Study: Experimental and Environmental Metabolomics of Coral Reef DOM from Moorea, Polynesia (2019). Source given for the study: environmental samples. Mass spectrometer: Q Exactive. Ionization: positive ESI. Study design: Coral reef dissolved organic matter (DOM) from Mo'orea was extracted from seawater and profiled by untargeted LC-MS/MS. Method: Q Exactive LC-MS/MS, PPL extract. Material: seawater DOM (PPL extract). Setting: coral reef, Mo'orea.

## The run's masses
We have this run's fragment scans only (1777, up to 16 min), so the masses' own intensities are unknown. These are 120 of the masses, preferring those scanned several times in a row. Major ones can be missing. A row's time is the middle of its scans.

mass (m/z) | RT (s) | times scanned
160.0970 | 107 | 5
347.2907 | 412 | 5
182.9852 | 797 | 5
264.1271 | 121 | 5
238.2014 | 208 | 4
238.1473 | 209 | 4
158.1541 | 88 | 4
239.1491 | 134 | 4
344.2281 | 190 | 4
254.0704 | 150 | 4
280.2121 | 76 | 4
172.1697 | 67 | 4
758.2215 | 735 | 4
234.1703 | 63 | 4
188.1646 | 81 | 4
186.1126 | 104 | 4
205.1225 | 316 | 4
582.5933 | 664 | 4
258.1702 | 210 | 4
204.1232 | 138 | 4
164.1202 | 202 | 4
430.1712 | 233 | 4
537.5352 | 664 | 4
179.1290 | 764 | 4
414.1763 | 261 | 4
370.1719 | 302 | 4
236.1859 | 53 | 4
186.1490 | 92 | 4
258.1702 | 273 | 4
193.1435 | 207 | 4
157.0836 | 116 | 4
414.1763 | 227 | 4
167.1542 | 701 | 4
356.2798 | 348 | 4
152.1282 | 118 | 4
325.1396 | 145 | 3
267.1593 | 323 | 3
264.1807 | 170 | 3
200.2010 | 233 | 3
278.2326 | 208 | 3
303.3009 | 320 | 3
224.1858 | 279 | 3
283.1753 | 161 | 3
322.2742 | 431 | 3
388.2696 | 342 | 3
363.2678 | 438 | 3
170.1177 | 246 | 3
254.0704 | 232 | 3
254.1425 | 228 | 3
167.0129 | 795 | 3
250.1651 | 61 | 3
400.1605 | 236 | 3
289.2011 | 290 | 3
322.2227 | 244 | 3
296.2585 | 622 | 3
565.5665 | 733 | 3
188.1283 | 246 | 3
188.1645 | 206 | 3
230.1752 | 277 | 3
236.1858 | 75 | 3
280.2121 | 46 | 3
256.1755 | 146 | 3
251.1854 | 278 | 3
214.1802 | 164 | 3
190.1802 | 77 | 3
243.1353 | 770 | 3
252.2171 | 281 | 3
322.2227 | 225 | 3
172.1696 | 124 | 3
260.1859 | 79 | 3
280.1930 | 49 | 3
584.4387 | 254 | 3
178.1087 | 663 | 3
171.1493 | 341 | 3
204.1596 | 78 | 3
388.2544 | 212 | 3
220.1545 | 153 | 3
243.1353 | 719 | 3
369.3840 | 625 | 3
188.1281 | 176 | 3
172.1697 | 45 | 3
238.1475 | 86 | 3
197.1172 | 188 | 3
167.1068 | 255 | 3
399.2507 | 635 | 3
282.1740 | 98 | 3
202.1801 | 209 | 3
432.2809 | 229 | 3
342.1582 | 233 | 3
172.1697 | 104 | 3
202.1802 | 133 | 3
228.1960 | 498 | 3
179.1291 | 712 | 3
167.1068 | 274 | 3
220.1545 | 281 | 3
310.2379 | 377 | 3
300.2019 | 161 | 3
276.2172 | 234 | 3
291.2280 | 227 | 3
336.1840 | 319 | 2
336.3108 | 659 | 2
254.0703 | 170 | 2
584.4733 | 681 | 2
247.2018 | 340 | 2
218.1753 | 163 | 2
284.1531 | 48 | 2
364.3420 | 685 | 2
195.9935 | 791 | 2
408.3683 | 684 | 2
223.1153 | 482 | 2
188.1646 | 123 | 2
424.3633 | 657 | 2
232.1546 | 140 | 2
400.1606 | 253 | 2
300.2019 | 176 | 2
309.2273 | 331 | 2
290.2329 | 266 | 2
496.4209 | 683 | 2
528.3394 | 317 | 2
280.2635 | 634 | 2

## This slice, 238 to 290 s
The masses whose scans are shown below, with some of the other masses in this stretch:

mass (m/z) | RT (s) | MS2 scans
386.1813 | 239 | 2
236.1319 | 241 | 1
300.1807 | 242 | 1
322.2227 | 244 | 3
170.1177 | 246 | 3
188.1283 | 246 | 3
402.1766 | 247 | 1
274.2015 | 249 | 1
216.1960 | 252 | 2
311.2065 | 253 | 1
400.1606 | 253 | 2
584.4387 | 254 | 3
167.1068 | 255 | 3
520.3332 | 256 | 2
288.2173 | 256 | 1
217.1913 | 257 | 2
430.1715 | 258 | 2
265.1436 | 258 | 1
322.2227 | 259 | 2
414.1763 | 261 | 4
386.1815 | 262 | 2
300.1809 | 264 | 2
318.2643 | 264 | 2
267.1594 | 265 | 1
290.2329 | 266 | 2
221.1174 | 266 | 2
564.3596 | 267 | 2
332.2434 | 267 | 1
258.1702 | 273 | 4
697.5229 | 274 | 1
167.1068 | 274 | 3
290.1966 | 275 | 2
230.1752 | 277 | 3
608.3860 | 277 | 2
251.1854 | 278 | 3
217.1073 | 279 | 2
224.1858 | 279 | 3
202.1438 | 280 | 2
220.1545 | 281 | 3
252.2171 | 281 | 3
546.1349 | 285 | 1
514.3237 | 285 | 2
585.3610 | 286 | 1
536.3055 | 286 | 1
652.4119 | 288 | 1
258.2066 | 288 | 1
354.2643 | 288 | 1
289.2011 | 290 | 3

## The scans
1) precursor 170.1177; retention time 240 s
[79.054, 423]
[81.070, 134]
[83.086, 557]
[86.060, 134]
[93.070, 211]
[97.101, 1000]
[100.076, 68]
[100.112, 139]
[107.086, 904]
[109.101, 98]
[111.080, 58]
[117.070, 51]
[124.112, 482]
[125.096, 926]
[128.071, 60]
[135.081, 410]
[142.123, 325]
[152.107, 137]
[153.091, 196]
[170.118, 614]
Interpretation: Ion formula C9H16NO2+; adduct and structure open.
Peak assignments: 79.054 C6H7+ (loss of C3H9NO2); 81.070 C6H9+ (loss of C3H7NO2); 83.086 C6H11+ (loss of C3H5NO2); 86.060 C4H8NO+ (loss of C5H8O); 93.070 C7H9+ (loss of C2H7NO2); 97.101 C7H13+ (loss of C2H3NO2); 100.076 C5H10NO+ (loss of C4H6O); 100.112 C6H14N+ (loss of C3H2O2); 107.086 C8H11+ (loss of CH5NO2); 109.101 C8H13+ (loss of CH3NO2); 111.080 C7H11O+ (loss of C2H5NO); 117.070 C9H9+ (loss of 2 H2O + NH3); 124.112 C8H14N+ (loss of CH2O2); 125.096 C8H13O+ (loss of CH3NO); 128.071 C6H10NO2+ (loss of C3H6); 135.081 C9H11O+ (loss of H2O + NH3); 142.123 C8H16NO+ (loss of CO); 152.107 C9H14NO+ (loss of H2O); 153.091 C9H13O2+ (loss of NH3); 170.118 C9H16NO2+ precursor

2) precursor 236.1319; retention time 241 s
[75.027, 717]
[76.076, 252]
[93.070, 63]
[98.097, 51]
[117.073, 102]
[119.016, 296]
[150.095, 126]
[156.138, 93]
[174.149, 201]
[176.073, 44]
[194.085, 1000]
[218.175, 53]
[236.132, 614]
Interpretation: Formula C10H21NO3S ([M+H]+), rings plus double bonds: 1. No structure assigned.
Peak assignments: 75.027 C3H7S+ (loss of C7H15NO3); 76.076 C3H10NO+ (loss of C7H12O2S); 93.070 C7H9+; 98.097 C6H12N+ (loss of C4H10O3S); 117.073 C6H13S+ (loss of C4H9NO3); 119.016 C4H7O2S+ (loss of C6H15NO); 150.095 C6H16NOS+ (loss of C4H6O2); 156.138 C9H18NO+ (loss of CH4O2S); 174.149 C9H20NO2+ (loss of CH2OS); 176.073 C7H14NO2S+ (loss of C3H8O); 194.085 C7H16NO3S+ (loss of C3H6); 236.132 C10H22NO3S+ precursor

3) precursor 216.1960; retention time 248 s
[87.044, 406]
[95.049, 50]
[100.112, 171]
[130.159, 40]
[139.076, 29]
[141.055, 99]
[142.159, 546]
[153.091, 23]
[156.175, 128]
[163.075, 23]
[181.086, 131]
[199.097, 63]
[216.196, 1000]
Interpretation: Likely formula C12H25NO2 ([M+H]+, ion C12H26NO2+).
Peak assignments: 87.044 C4H7O2+ (loss of C8H19N); 95.049 C6H7O+; 100.112 C6H14N+ (loss of C6H12O2); 130.159 C8H20N+ (loss of C4H6O2); 142.159 C9H20N+ (loss of C3H6O2); 156.175 C10H22N+ (loss of C2H4O2); 216.196 C12H26NO2+ precursor
Ranked candidates for C12H25NO2 [M+H]+: 2-(dibutylamino)ethyl acetate, CCCCN(CCCC)CCOC(C)=O (in silico): 19%; something else: 81%

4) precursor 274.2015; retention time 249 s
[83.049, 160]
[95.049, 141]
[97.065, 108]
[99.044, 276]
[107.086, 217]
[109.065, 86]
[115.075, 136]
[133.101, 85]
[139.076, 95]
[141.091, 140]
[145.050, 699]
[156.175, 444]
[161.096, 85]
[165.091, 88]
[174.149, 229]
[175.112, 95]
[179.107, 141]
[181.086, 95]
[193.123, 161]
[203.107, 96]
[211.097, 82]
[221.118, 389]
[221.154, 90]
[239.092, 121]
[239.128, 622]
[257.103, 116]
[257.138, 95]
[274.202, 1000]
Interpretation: Best ion formula, uncertain: C14H28NO4+.
Peak assignments: 83.049 C5H7O+ (loss of C9H21NO3); 95.049 C6H7O+; 97.065 C6H9O+ (loss of C8H19NO3); 99.044 C5H7O2+ (loss of C9H21NO2); 107.086 C8H11+; 109.065 C7H9O+; 115.075 C6H11O2+ (loss of C8H17NO2); 133.101 C10H13+; 139.076 C8H11O2+; 141.091 C8H13O2+ (loss of C6H15NO2); 145.050 C6H9O4+ (loss of C8H19N); 156.175 C10H22N+ (loss of C4H6O4); 161.096 C11H13O+; 174.149 C9H20NO2+ (loss of C5H8O2); 175.112 C12H15O+; 179.107 C11H15O2+; 193.123 C12H17O2+; 221.154 C14H21O2+ (loss of 2 H2O + NH3); 274.202 C14H28NO4+ precursor

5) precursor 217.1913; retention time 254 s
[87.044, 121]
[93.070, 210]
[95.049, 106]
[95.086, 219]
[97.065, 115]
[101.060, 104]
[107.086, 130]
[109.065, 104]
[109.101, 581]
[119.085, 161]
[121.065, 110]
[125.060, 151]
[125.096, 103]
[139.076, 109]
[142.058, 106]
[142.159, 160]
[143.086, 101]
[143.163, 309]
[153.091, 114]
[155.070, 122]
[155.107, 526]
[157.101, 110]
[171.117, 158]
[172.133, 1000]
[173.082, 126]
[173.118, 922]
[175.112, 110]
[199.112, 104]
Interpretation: Possibly a dimer of the ion at 109.101. Precursor loses C2H7N to 172.133, C2H5NO2 to 142.159. Low-mass fragments fit 172.133 C9H18NO2+, 142.159 C9H20N+, 109.101 C8H13+, 101.060 C5H9O2+, 95.086 C7H11+, 87.044 C4H7O2+.

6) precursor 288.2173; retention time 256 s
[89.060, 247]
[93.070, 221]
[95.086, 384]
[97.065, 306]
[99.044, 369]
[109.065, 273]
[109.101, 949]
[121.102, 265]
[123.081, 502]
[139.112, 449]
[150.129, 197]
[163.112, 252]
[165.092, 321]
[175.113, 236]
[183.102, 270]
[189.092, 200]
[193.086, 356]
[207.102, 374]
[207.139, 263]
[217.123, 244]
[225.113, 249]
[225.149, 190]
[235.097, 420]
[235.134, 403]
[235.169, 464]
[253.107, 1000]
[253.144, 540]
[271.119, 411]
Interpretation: Likely formula C15H26O4 ([M+NH4]+, ion C15H30NO4+). This scan alone may not settle the call.
Peak assignments: 93.070 C7H9+; 95.086 C7H11+ (loss of C8H19NO4); 97.065 C6H9O+ (loss of C9H21NO3); 99.044 C5H7O2+ (loss of C10H23NO2); 109.065 C7H9O+; 109.101 C8H13+ (loss of C7H17NO4); 121.102 C9H13+; 123.081 C8H11O+; 139.112 C9H15O+ (loss of C6H15NO3); 150.129 C10H16N+; 175.113 C12H15O+; 207.139 C13H19O2+; 225.149 C13H21O3+; 235.169 C15H23O2+ (loss of 2 H2O + NH3)

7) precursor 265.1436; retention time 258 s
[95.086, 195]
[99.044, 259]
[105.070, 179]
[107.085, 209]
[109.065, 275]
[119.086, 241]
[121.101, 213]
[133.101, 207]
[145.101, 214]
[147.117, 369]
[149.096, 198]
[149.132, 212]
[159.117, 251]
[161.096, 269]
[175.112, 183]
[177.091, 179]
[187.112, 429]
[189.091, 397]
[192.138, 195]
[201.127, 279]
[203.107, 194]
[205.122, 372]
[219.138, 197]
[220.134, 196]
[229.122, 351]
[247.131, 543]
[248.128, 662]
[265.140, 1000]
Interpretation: Precursor loses 2 H2O to 229.122, C2H4O2 to 205.122, CH2O2 + H2O to 201.127, C6H10O4 to 119.086. Low-mass fragments fit 159.117 C12H15+, 149.132 C11H17+, 147.117 C11H15+, 145.101 C11H13+, 133.101 C10H13+, 121.101 C9H13+, 119.086 C9H11+, 109.065 C7H9O+, 107.085 C8H11+, 105.070 C8H9+, 95.086 C7H11+.

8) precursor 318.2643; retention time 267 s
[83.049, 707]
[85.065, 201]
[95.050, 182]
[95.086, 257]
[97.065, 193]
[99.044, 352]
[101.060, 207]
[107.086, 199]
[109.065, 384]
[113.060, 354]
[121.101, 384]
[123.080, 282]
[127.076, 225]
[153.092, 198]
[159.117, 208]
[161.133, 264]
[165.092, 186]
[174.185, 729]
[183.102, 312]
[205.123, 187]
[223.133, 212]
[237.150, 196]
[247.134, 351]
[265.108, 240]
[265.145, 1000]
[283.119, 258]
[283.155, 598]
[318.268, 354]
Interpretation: Low-mass fragments fit 174.185 C10H24NO+, 113.060 C6H9O2+, 107.086 C8H11+, 101.060 C5H9O2+, 99.044 C5H7O2+, 97.065 C6H9O+, 95.086 C7H11+, 95.050 C6H7O+, 85.065 C5H9O+, 83.049 C5H7O+.

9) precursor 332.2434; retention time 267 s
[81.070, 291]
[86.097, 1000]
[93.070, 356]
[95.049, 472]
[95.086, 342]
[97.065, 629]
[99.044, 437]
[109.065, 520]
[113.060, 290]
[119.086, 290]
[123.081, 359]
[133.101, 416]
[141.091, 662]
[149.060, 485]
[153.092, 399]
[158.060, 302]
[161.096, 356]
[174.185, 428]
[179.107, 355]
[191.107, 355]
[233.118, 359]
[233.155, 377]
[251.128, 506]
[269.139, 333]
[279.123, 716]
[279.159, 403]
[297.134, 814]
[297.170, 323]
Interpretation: Best ion formula, uncertain: C17H34NO5+.
Peak assignments: 81.070 C6H9+; 86.097 C5H12N+; 93.070 C7H9+; 95.049 C6H7O+; 95.086 C7H11+; 97.065 C6H9O+; 99.044 C5H7O2+; 109.065 C7H9O+; 113.060 C6H9O2+; 119.086 C9H11+; 123.081 C8H11O+; 133.101 C10H13+; 141.091 C8H13O2+ (loss of C9H21NO3); 149.060 C9H9O2+; 153.092 C9H13O2+; 161.096 C11H13O+; 174.185 C10H24NO+ (loss of C7H10O4); 179.107 C11H15O2+; 233.155 C15H21O2+

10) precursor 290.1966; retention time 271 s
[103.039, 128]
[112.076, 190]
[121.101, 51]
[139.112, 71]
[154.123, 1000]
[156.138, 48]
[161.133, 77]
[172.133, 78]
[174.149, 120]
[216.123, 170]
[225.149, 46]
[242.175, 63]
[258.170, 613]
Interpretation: Best ion formula, uncertain: C14H28NO5+.
Peak assignments: 103.039 C4H7O3+ (loss of C10H21NO2); 112.076 C6H10NO+ (loss of C8H18O4); 121.101 C9H13+; 139.112 C9H15O+ (loss of C5H13NO4); 154.123 C9H16NO+ (loss of C5H12O4); 156.138 C9H18NO+ (loss of C5H10O4); 161.133 C12H17+; 172.133 C9H18NO2+ (loss of C5H10O3); 174.149 C9H20NO2+ (loss of C5H8O3); 216.123 C10H18NO4+ (loss of C4H10O); 225.149 C13H21O3+; 242.175 C13H24NO3+ (loss of CH4O2); 258.170 C13H24NO4+ (loss of CH4O)

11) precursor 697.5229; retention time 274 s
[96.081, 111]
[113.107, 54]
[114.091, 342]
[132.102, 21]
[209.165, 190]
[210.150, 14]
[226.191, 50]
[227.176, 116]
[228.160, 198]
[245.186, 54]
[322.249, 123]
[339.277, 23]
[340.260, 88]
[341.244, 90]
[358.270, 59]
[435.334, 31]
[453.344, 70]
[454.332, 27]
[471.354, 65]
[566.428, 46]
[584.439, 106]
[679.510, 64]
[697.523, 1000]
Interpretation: Likely NCCCCCC(=O)NCCCCCC(=O)NCCCCCC(=O)NCCCCCC(=O)NCCCCCC(=O)NCCCCCC(=O)O (C36H68N6O7, [M+H]+).
Peak assignments: 96.081 C6H10N+; 113.107 C6H13N2+; 114.091 C6H12NO+ (piece *C(=O)CCCCCN); 132.102 C6H14NO2+ (piece *NCCCCCC(=O)O); 209.165 C12H21N2O+; 210.150 C12H20NO2+; 226.191 C12H24N3O+; 227.176 C12H23N2O2+ (piece *C(=O)CCCCCNC(=O)CCCCCN); 228.160 C12H22NO3+ (piece *CCCCCC(=O)NCCCCCC(=O)O); 245.186 C12H25N2O3+ (piece *NCCCCCC(=O)NCCCCCC(=O)O); 322.249 C18H32N3O2+; 340.260 C18H34N3O3+ (piece *C(=O)CCCCCNC(=O)CCCCCNC(=O)CCCCCN); 358.270 C18H36N3O4+ (piece *NCCCCCC(=O)NCCCCCC(=O)NCCCCCC(=O)O); 453.344 C24H45N4O4+ (piece *C(=O)CCCCCNC(=O)CCCCCNC(=O)CCCCCNC(=O)CCCCCN); 471.354 C24H47N4O5+ (piece *NCCCCCC(=O)NCCCCCC(=O)NCCCCCC(=O)NCCCCCC(=O)O); 566.428 C30H56N5O5+ (loss of C6H13NO2); 584.439 C30H58N5O6+ (loss of C6H11NO); 679.510 C36H67N6O6+ (loss of H2O); 697.523 C36H69N6O7+ precursor
Ranked candidates for C36H68N6O7 [M+H]+: NCCCCCC(=O)NCCCCCC(=O)NCCCCCC(=O)NCCCCCC(=O)NCCCCCC(=O)NCCCCCC(=O)O: 79%; something else: 21%

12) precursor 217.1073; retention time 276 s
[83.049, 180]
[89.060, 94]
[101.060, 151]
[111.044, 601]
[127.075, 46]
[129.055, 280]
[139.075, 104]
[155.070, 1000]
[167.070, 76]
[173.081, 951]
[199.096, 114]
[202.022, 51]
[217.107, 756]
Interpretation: [M+H]+ of C10H16O5; a weak lead is Lactone G (AA-DEG), O=C1CCCCC(=O)OCCOCCO1 or something close to it.
Peak assignments: 83.049 C5H7O+ (loss of C5H10O4); 89.060 C4H9O2+ (loss of C6H8O3); 101.060 C5H9O2+ (loss of C5H8O3); 111.044 C6H7O2+ (loss of C4H10O3); 127.075 C7H11O2+ (loss of C3H6O3); 129.055 C6H9O3+ (loss of C4H8O2); 139.075 C8H11O2+ (loss of C2H6O3); 155.070 C8H11O3+ (loss of C2H6O2); 167.070 C9H11O3+; 173.081 C8H13O4+ (loss of C2H4O); 199.096 C10H15O4+ (loss of H2O); 217.107 C10H17O5+ precursor
Ranked candidates for C10H16O5 [M+H]+: Lactone G (AA-DEG), O=C1CCCCC(=O)OCCOCCO1: 44%; something else: 56%

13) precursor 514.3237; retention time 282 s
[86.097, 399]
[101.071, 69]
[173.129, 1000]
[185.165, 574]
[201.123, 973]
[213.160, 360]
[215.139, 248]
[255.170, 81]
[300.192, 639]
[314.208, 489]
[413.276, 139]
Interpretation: Likely formula C24H43N5O7 ([M+H]+, ion C24H44N5O7+). Class: Carboxylic acids and derivatives.
Peak assignments: 86.097 C5H12N+; 101.071 C4H9N2O+; 173.129 C8H17N2O2+; 185.165 C10H21N2O+; 201.123 C9H17N2O3+; 213.160 C11H21N2O2+; 215.139 C10H19N2O3+; 255.170 C13H23N2O3+; 300.192 C14H26N3O4+; 314.208 C15H28N3O4+; 413.276 C20H37N4O5+ (loss of C4H7NO2)

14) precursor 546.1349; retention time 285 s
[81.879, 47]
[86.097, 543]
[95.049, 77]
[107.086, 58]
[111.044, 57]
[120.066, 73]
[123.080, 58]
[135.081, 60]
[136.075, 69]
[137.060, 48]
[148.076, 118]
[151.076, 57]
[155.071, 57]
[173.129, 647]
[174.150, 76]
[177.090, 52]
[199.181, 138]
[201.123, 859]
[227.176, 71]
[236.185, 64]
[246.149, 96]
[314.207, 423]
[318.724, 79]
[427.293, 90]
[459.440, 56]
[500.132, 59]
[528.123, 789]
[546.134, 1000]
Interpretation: Precursor loses H2O to 528.123. Low-mass fragments fit 173.129 C8H17N2O2+, 151.076 C9H11O2+, 135.081 C9H11O+, 120.066 C4H10NO3+, 111.044 C6H7O2+, 107.086 C8H11+, 95.049 C6H7O+, 86.097 C5H12N+. Possible markers: 86.097 (leucine or isoleucine immonium).

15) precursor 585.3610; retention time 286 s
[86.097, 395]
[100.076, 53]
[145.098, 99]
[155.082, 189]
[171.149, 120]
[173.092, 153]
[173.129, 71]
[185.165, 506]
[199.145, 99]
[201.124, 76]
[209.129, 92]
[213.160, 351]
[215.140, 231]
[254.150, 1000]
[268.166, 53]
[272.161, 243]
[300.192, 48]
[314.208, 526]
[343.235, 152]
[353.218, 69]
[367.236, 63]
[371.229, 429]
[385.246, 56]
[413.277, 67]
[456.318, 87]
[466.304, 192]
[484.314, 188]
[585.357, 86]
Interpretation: Likely formula C27H48N6O8 ([M+H]+, ion C27H49N6O8+).
Peak assignments: 86.097 C5H12N+; 100.076 C5H10NO+; 145.098 C6H13N2O2+; 155.082 C7H11N2O2+; 171.149 C9H19N2O+; 173.092 C7H13N2O3+; 173.129 C8H17N2O2+; 185.165 C10H21N2O+; 199.145 C10H19N2O2+; 201.124 C9H17N2O3+; 209.129 C11H17N2O2+; 213.160 C11H21N2O2+; 215.140 C10H19N2O3+; 254.150 C12H20N3O3+; 268.166 C13H22N3O3+; 272.161 C12H22N3O4+; 300.192 C14H26N3O4+; 314.208 C15H28N3O4+; 343.235 C16H31N4O4+; 371.229 C17H31N4O5+; 385.246 C18H33N4O5+; 413.277 C20H37N4O5+ (loss of C7H12N2O3); 456.318 C22H42N5O5+ (loss of C5H7NO3); 466.304 C23H40N5O5+ (loss of C4H9NO3); 484.314 C23H42N5O6+ (loss of C4H7NO2); 585.357 C27H49N6O8+ precursor

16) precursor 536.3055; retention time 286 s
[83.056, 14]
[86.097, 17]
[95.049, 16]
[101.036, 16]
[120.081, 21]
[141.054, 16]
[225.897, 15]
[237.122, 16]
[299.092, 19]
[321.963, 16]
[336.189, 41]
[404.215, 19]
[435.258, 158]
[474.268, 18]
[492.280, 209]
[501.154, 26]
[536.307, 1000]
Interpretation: Comes out with scan 13, and the two masses fit one molecule, C24H43N5O7, as [M+H]+ there and [M+Na]+ here. The ion is then C24H43N5NaO7+.
Peak assignments: 86.097 C5H12N+; 95.049 C6H7O+; 120.081 C8H10N+; 141.054 C7H9O3+; 237.122 C10H18N2NaO3+; 435.258 C20H36N4NaO5+ (loss of C4H7NO2); 474.268 C22H37N5NaO5+ (loss of C2H6O2); 492.280 C22H39N5NaO6+ (loss of C2H4O); 536.307 C24H43N5NaO7+ precursor

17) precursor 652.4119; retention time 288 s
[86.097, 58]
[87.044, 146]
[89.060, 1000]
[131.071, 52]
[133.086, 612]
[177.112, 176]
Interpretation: Best ion formula, uncertain: C28H62NO15+. Class: Organooxygen compounds.
Peak assignments: 87.044 C4H7O2+; 89.060 C4H9O2+; 131.071 C6H11O3+; 133.086 C6H13O3+; 177.112 C8H17O4+

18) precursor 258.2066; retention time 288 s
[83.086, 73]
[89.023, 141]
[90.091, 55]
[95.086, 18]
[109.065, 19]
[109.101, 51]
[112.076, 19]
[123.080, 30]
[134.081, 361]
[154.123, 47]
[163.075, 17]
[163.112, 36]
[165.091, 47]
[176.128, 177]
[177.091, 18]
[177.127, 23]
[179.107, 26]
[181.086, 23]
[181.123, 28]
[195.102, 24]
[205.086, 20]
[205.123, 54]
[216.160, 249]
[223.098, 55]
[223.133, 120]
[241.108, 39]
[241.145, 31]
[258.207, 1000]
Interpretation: Best ion formula, uncertain: C14H28NO3+.
Peak assignments: 83.086 C6H11+ (loss of C8H17NO3); 89.023 C3H5O3+ (loss of C11H23N); 90.091 C4H12NO+ (loss of C10H16O2); 95.086 C7H11+ (loss of C7H17NO3); 109.065 C7H9O+; 109.101 C8H13+ (loss of C6H15NO3); 112.076 C6H10NO+ (loss of C8H18O2); 123.080 C8H11O+; 134.081 C5H12NO3+ (loss of C9H16); 154.123 C9H16NO+ (loss of C5H12O2); 163.112 C11H15O+; 176.128 C8H18NO3+ (loss of C6H10); 177.127 C12H17O+; 181.123 C11H17O2+; 216.160 C11H22NO3+ (loss of C3H6); 258.207 C14H28NO3+ precursor

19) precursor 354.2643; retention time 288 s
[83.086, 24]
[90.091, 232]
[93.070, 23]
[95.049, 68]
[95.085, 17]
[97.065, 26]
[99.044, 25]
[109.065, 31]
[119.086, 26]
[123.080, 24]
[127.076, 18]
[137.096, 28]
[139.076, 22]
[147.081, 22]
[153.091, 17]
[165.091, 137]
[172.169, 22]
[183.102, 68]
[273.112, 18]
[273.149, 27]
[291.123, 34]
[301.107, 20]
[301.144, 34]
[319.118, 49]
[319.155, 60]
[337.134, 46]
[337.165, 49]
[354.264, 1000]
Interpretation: Best ion formula, uncertain: C20H36NO4+.
Peak assignments: 83.086 C6H11+; 90.091 C4H12NO+; 93.070 C7H9+; 95.049 C6H7O+; 95.085 C7H11+; 97.065 C6H9O+; 99.044 C5H7O2+; 109.065 C7H9O+; 119.086 C9H11+; 123.080 C8H11O+; 127.076 C7H11O2+; 137.096 C9H13O+; 139.076 C8H11O2+; 147.081 C10H11O+; 153.091 C9H13O2+; 165.091 C10H13O2+ (loss of C10H23NO2); 172.169 C10H22NO+ (loss of C10H14O3); 183.102 C10H15O3+ (loss of C10H21NO); 354.264 C20H36NO4+ precursor

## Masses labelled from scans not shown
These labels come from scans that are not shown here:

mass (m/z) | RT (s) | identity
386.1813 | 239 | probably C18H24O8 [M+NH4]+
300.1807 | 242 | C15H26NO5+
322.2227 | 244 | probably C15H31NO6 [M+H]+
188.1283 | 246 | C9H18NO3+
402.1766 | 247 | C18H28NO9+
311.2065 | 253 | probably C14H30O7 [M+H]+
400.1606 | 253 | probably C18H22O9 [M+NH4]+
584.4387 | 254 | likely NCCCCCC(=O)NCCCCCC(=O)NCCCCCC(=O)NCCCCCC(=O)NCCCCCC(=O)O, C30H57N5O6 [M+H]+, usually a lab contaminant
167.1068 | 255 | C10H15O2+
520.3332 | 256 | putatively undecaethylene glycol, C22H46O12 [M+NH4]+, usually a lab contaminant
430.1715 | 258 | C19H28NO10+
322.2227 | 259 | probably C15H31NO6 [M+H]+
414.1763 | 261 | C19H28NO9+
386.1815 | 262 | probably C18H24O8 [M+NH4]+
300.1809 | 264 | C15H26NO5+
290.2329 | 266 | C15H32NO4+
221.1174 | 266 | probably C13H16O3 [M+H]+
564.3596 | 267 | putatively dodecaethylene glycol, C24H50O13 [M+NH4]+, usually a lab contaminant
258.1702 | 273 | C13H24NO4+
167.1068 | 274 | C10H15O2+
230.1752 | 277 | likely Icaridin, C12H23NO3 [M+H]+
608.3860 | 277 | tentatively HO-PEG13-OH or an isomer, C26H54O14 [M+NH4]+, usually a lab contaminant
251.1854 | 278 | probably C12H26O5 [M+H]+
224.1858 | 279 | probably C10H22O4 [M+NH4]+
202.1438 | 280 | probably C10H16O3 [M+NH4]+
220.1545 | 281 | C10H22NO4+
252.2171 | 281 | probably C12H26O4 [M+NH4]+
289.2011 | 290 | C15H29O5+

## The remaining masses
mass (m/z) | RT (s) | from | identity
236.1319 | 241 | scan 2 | probably C10H21NO3S [M+H]+
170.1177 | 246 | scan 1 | C9H16NO2+
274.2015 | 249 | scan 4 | tentatively C14H28NO4+
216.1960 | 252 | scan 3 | probably C12H25NO2 [M+H]+
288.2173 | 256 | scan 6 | probably C15H26O4 [M+NH4]+
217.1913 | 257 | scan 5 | unknown
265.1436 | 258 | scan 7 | unknown
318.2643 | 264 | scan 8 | unknown
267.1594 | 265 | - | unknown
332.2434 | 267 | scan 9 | tentatively C17H34NO5+
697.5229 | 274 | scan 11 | likely NCCCCCC(=O)NCCCCCC(=O)NCCCCCC(=O)NCCCCCC(=O)NCCCCCC(=O)NCCCCCC(=O)O, C36H68N6O7 [M+H]+, usually a lab contaminant
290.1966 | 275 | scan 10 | tentatively C14H28NO5+
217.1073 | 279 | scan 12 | tentatively Lactone G (AA-DEG) or an isomer, C10H16O5 [M+H]+, usually a lab contaminant
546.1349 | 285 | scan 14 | unknown
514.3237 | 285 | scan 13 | probably C24H43N5O7 [M+H]+
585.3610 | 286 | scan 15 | probably C27H48N6O8 [M+H]+
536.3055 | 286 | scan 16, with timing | probably [M+Na]+ of the molecule that gives 514.3237 (C24H43N5O7)
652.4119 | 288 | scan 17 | tentatively C28H62NO15+
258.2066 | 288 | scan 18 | tentatively C14H28NO3+
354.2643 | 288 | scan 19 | tentatively C20H36NO4+

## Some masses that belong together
- At 285 s, 2 masses probably come from one molecule, C24H43N5O7: 514.3237 [M+H]+ and 536.3055 [M+Na]+.